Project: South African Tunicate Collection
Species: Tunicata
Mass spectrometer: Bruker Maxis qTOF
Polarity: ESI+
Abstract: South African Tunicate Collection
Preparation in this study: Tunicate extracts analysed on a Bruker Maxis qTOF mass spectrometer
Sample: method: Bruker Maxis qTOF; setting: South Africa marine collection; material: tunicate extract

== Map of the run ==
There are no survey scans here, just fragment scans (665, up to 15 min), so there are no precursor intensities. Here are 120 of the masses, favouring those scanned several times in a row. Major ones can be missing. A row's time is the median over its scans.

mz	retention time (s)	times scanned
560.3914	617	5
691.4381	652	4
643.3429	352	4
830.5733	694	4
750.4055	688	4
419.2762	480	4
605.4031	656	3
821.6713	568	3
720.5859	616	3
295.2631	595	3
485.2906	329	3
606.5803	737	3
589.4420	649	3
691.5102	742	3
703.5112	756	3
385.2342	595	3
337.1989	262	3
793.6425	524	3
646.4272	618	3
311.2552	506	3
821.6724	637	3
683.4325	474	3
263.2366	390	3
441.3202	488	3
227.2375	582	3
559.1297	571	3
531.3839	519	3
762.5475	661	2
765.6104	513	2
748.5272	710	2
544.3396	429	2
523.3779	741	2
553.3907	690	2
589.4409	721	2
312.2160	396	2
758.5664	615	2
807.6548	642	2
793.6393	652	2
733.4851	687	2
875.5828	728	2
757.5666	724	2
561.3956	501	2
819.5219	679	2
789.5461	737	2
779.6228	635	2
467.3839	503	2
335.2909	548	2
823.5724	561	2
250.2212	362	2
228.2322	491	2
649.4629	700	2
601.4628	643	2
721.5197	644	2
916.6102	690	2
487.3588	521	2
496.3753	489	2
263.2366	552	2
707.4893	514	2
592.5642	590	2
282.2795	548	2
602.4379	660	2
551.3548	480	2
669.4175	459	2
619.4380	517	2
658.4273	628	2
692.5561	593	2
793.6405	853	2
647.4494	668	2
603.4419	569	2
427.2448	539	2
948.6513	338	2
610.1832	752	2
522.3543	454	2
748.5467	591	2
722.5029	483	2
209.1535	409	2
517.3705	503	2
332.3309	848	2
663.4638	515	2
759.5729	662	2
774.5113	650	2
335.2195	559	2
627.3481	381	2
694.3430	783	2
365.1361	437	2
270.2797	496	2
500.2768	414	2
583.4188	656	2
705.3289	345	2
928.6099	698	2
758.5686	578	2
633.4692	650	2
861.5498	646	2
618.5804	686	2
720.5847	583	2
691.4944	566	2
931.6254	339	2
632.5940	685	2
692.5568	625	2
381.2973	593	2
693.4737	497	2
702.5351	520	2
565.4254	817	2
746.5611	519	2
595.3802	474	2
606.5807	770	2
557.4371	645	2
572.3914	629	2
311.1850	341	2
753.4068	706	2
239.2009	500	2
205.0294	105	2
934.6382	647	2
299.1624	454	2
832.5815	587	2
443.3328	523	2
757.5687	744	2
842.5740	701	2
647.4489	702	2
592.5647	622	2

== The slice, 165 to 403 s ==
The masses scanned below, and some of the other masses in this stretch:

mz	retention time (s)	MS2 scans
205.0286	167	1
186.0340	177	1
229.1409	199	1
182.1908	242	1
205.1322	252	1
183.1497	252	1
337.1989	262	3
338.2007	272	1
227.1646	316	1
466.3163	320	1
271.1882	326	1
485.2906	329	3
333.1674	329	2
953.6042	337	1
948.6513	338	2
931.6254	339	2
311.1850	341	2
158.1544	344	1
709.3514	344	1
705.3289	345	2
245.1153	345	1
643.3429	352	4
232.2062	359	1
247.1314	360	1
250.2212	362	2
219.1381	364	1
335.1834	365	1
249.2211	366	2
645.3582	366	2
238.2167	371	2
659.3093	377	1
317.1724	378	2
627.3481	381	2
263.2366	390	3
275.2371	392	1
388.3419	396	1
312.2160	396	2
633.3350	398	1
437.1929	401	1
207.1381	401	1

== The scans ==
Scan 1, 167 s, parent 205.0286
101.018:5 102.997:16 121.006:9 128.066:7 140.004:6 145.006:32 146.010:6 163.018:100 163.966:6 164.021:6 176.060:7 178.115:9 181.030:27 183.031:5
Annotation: Precursor loses C2H2O to 163.018. Candidate ion formulas, none certain: C6H9N2O4S+, score 0.30.

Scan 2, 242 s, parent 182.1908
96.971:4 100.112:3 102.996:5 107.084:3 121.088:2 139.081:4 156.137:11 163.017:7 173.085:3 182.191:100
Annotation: Best ion formula, uncertain: C12H24N+.

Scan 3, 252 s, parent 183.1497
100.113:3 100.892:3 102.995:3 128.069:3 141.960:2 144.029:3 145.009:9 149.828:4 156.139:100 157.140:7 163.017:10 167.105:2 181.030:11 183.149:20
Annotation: Precursor loses HCN to 156.139. Candidate ion formulas, none certain: C10H19N2O+, score 0.09.

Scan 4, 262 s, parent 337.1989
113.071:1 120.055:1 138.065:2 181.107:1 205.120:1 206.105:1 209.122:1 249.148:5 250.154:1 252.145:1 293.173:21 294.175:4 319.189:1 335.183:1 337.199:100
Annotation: [M+H]+ of C15H24N6O3, probably C1CN(c2nc(N3CCOCC3)nc(N3CCOCC3)n2)CCO1. Estimated probability 0.74.
Peak assignments: 337.199: C15H25N6O3+ (precursor); 293.173: C13H21N6O2+ (loss of C2H4O); 205.120: C9H13N6+ (loss of C6H12O3); 113.071: C5H9N2O+
Ranked candidates for C15H24N6O3 [M+H]+: C1CN(c2nc(N3CCOCC3)nc(N3CCOCC3)n2)CCO1: 0.74; 4-(3,5-dimorpholin-4-yl-1,2,4-triazin-6-yl)morpholine, C1CN(c2nnc(N3CCOCC3)c(N3CCOCC3)n2)CCO1: 0.04; not listed: 0.22

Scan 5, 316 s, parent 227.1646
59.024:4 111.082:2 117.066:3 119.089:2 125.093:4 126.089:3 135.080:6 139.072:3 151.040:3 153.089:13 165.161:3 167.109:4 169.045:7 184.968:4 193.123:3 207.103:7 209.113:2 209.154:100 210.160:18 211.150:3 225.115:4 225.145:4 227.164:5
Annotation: C13H23O3+; most likely C13H22O3 as [M+H]+. No structure assigned. This scan alone may not settle the call. Estimated probability 0.77.
Peak assignments: 227.164: C13H23O3+ (precursor); 209.154: C13H21O2+ (loss of H2O)

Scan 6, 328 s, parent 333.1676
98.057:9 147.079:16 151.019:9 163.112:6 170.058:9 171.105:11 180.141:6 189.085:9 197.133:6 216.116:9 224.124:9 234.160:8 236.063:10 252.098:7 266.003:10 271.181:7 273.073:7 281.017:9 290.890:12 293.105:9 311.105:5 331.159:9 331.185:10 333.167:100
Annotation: Best ion formula, uncertain: C17H26NaO5+. Another ion of the same compound would help confirm this.

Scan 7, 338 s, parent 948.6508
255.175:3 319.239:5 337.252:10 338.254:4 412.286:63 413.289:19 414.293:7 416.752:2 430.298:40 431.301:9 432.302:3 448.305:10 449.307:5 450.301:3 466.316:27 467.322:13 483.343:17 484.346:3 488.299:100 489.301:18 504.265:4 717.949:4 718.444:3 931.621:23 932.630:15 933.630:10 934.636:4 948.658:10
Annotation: [2M+NH4]+ of C26H43NO6; probably glycocholic acid, CC(CCC(=O)NCC(=O)O)C1CCC2C3C(O)CC4CC(O)CCC4(C)C3CC(O)C12C or a near isomer. Another ion of the same compound would help confirm this. Estimated probability 0.79.
Peak assignments: 948.658: C52H90N3O12+ (precursor); 932.630: C51H86N3O12+ (loss of CH4); 931.621: C52H87N2O12+ (loss of NH3); 504.265: C33H34N3O2+; 483.343: C26H47N2O6+; 467.322: C23H47O9+; 430.298: C26H40NO4+; 412.286: C26H38NO3+; 319.239: C19H31N2O2+

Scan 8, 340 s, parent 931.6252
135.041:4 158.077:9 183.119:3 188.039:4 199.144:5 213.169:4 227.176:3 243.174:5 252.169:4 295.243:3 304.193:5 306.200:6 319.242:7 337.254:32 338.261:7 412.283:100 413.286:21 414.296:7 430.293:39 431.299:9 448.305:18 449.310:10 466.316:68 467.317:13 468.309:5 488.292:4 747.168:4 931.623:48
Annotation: Appears at about the same time as scan 7, and the two masses fit one molecule, C26H43NO6, as [2M+NH4]+ there and [2M+H]+ here. That would make the ion C52H87N2O12+.
Peak assignments: 931.623: C52H87N2O12+ (precursor); 466.316: C26H44NO6+; 449.310: C23H45O8+; 448.305: C26H42NO5+; 412.283: C26H38NO3+; 337.254: C24H33O+; 319.242: C24H31+; 304.193: C18H26NO3+; 243.174: C17H23O+; 199.144: C10H19N2O2+

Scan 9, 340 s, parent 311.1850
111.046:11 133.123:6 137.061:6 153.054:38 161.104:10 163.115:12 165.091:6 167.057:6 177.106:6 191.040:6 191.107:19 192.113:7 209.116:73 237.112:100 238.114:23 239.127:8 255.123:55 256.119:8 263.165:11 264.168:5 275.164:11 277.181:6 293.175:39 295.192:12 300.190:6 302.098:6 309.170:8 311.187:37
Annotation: Best ion formula, uncertain: C17H27O5+. Estimated probability 0.82.
Peak assignments: 311.187: C17H27O5+ (precursor); 293.175: C17H25O4+ (loss of H2O); 275.164: C17H23O3+ (loss of 2 H2O); 263.165: C16H23O3+ (loss of CH4O2); 255.123: C13H19O5+ (loss of C4H8); 239.127: C13H19O4+ (loss of C4H8O); 237.112: C13H17O4+ (loss of C4H10O); 209.116: C12H17O3+ (loss of C5H10O2); 191.107: C12H15O2+ (loss of C5H12O3); 165.091: C10H13O2+ (loss of C7H14O3); 153.054: C8H9O3+ (loss of C9H18O2); 137.061: C8H9O2+ (loss of C9H18O3); 133.123: C7H17O2+ (loss of C10H10O3)

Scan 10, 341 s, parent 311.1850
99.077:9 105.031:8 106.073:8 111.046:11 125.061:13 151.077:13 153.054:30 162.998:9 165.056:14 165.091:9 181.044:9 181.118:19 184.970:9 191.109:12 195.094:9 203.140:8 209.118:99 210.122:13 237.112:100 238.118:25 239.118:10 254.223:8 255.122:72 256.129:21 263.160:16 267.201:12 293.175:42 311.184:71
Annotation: C17H27O5+; most likely C17H26O5 as [M+H]+. No structure assigned. Estimated probability 0.78.
Peak assignments: 311.184: C17H27O5+ (precursor); 293.175: C17H25O4+ (loss of H2O); 255.122: C13H19O5+ (loss of C4H8); 237.112: C13H17O4+ (loss of C4H10O); 209.118: C12H17O3+ (loss of C5H10O2); 165.091: C10H13O2+ (loss of C7H14O3); 165.056: C9H9O3+ (loss of C8H18O2); 153.054: C8H9O3+ (loss of C9H18O2); 151.077: C9H11O2+ (loss of C8H16O3); 125.061: C7H9O2+ (loss of C10H18O3)

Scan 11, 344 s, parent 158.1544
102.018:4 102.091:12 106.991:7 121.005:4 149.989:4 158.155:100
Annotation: C9H20NO+; most likely C9H19NO as [M+H]+. No structure assigned.

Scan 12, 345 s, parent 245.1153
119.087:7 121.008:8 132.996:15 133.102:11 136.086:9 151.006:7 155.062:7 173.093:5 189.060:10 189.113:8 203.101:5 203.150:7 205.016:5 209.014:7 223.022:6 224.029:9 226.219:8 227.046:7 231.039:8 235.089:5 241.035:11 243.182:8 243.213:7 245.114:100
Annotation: Best ion formula, uncertain: C13H18NaO3+. This scan alone may not settle the call.

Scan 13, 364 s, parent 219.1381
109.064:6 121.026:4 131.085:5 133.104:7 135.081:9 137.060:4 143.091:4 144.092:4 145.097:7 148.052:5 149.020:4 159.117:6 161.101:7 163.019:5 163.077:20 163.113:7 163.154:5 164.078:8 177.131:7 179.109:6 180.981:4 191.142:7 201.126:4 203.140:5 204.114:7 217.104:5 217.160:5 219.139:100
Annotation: Composition C14H19O2+; not identified further.

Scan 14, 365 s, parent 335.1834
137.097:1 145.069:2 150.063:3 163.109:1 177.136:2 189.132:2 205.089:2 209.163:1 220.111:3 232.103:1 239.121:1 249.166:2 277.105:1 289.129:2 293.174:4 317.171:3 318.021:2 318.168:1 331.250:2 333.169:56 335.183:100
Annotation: Best ion formula, uncertain: C17H28NaO5+. Another ion of the same compound would help confirm this.

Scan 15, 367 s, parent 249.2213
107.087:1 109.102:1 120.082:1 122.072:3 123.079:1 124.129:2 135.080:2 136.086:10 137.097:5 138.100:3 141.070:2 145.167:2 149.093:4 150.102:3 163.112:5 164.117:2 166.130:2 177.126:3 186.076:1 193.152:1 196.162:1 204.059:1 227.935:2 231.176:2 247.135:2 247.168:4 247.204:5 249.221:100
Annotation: Fragments with one fitting formula: 109.102 C8H13+, 107.087 C8H11+.

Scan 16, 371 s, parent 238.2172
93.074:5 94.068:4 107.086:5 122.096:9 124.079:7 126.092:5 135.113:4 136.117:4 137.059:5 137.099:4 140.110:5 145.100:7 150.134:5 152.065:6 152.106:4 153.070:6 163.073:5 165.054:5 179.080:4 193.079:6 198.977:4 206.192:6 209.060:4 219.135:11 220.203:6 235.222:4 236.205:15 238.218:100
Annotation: Best ion formula, uncertain: C15H28NO+. This scan alone may not settle the call.

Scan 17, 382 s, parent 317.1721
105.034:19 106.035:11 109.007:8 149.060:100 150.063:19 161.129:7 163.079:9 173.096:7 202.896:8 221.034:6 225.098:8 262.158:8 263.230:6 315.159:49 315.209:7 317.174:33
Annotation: Best ion formula, uncertain: C17H26NaO4+. Estimated probability 0.67.
Peak assignments: 317.174: C17H26NaO4+ (precursor); 173.096: C12H13O+; 149.060: C9H9O2+ (loss of C8H17NaO2); 105.034: C7H5O+

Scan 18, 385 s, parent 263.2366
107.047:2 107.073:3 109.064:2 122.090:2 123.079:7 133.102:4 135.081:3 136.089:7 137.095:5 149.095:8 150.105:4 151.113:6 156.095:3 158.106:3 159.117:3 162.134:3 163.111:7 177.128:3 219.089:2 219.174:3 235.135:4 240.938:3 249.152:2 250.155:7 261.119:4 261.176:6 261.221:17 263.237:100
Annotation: Best ion formula, uncertain: C18H31O+.

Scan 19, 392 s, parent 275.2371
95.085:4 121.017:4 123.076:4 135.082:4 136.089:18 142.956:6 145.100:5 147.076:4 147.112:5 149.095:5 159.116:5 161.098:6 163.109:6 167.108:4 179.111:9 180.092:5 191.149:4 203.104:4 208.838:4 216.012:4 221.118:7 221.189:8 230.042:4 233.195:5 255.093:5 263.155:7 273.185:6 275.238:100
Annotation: Best ion formula, uncertain: C19H31O+.

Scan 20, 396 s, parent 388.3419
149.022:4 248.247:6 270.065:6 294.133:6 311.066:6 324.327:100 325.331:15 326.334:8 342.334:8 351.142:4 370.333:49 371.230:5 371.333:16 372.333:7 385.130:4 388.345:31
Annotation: Composition C22H46NO4+; not identified further. Estimated probability 0.91.
Peak assignments: 388.345: C22H46NO4+ (precursor); 370.333: C22H44NO3+ (loss of H2O); 324.327: C21H42NO+ (loss of CH2O2 + H2O)

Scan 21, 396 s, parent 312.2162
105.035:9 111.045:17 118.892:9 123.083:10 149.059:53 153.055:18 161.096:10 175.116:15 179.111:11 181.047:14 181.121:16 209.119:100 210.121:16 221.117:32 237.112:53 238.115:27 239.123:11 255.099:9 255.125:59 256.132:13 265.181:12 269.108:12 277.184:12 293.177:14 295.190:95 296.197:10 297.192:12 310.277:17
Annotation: C17H30NO4+; most likely C17H26O4 as [M+NH4]+. No structure assigned.

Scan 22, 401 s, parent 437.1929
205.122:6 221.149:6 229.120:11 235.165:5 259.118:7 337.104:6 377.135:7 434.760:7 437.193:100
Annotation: Best ion formula, uncertain: C24H30NaO6+. Estimated probability 0.60.
Peak assignments: 437.193: C24H30NaO6+ (precursor); 377.135: C21H22NaO5+ (loss of C3H8O); 337.104: C18H18NaO5+ (loss of C6H12O); 229.120: C13H18NaO2+; 205.122: C13H17O2+
Ranked candidates for C24H30O6 [M+Na]+: C=C(C)C(=O)OC1c2c(C)coc2C(=O)C2CCC(OC(=O)C(C)=CC)C(C)C21C: 0.26; C=C(C)C(=O)OC1c2c(C)coc2C(=O)C2CCC(OC(=O)C=C(C)C)C(C)C21C: 0.04; C=C(C)C(=O)OC1CCC2C(=O)c3occ(C)c3C(OC(=O)C(C)=CC)C2(C)C1C: 0.03; not listed: 0.67

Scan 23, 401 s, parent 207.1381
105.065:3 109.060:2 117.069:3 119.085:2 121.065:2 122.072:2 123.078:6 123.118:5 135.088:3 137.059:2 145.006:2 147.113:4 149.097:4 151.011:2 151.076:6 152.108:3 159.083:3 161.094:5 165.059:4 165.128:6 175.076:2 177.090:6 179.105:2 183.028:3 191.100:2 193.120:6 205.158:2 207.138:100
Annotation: Composition C13H19O2+; not identified further.

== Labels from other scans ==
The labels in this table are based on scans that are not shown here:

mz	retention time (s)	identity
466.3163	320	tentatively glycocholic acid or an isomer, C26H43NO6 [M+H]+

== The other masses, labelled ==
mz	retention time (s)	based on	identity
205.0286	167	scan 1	unlabelled
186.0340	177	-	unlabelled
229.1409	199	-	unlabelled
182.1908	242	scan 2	tentatively C12H24N+
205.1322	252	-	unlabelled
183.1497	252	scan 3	unlabelled
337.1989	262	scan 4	likely C1CN(c2nc(N3CCOCC3)nc(N3CCOCC3)n2)CCO1, C15H24N6O3 [M+H]+, usually a lab contaminant
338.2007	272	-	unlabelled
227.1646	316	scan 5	probably C13H22O3 [M+H]+
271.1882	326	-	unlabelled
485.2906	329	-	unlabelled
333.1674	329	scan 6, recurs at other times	tentatively C17H26NaO5+ (perhaps background, or a peak's tail)
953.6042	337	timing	probably [2M+Na]+ of the molecule that gives 948.6513 (likely glycocholic acid or an isomer)
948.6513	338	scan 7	likely glycocholic acid or an isomer, C26H43NO6 [2M+NH4]+
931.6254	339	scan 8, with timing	probably [2M+H]+ of the molecule that gives 948.6513 (likely glycocholic acid or an isomer)
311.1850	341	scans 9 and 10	probably C17H26O5 [M+H]+
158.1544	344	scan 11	probably C9H19NO [M+H]+
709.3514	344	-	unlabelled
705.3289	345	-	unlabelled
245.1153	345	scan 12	tentatively C13H18NaO3+
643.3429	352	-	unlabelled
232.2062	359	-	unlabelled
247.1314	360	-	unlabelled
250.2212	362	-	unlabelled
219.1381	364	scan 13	probably C14H19O2+
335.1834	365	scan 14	tentatively C17H28NaO5+
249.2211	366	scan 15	unlabelled
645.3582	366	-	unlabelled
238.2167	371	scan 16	tentatively C15H28NO+
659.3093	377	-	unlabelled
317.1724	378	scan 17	tentatively C17H26NaO4+
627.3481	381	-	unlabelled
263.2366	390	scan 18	tentatively C18H31O+
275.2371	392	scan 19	tentatively C19H31O+
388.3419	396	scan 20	C22H46NO4+
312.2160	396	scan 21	probably C17H26O4 [M+NH4]+
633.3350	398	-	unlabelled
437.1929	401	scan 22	tentatively C24H30NaO6+
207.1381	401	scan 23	probably C13H19O2+

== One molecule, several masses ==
- At 338 s, 3 masses probably come from one molecule, likely glycocholic acid or an isomer (C26H43NO6): 948.6513 [2M+NH4]+, 931.6254 [2M+H]+ and 953.6042 [2M+Na]+.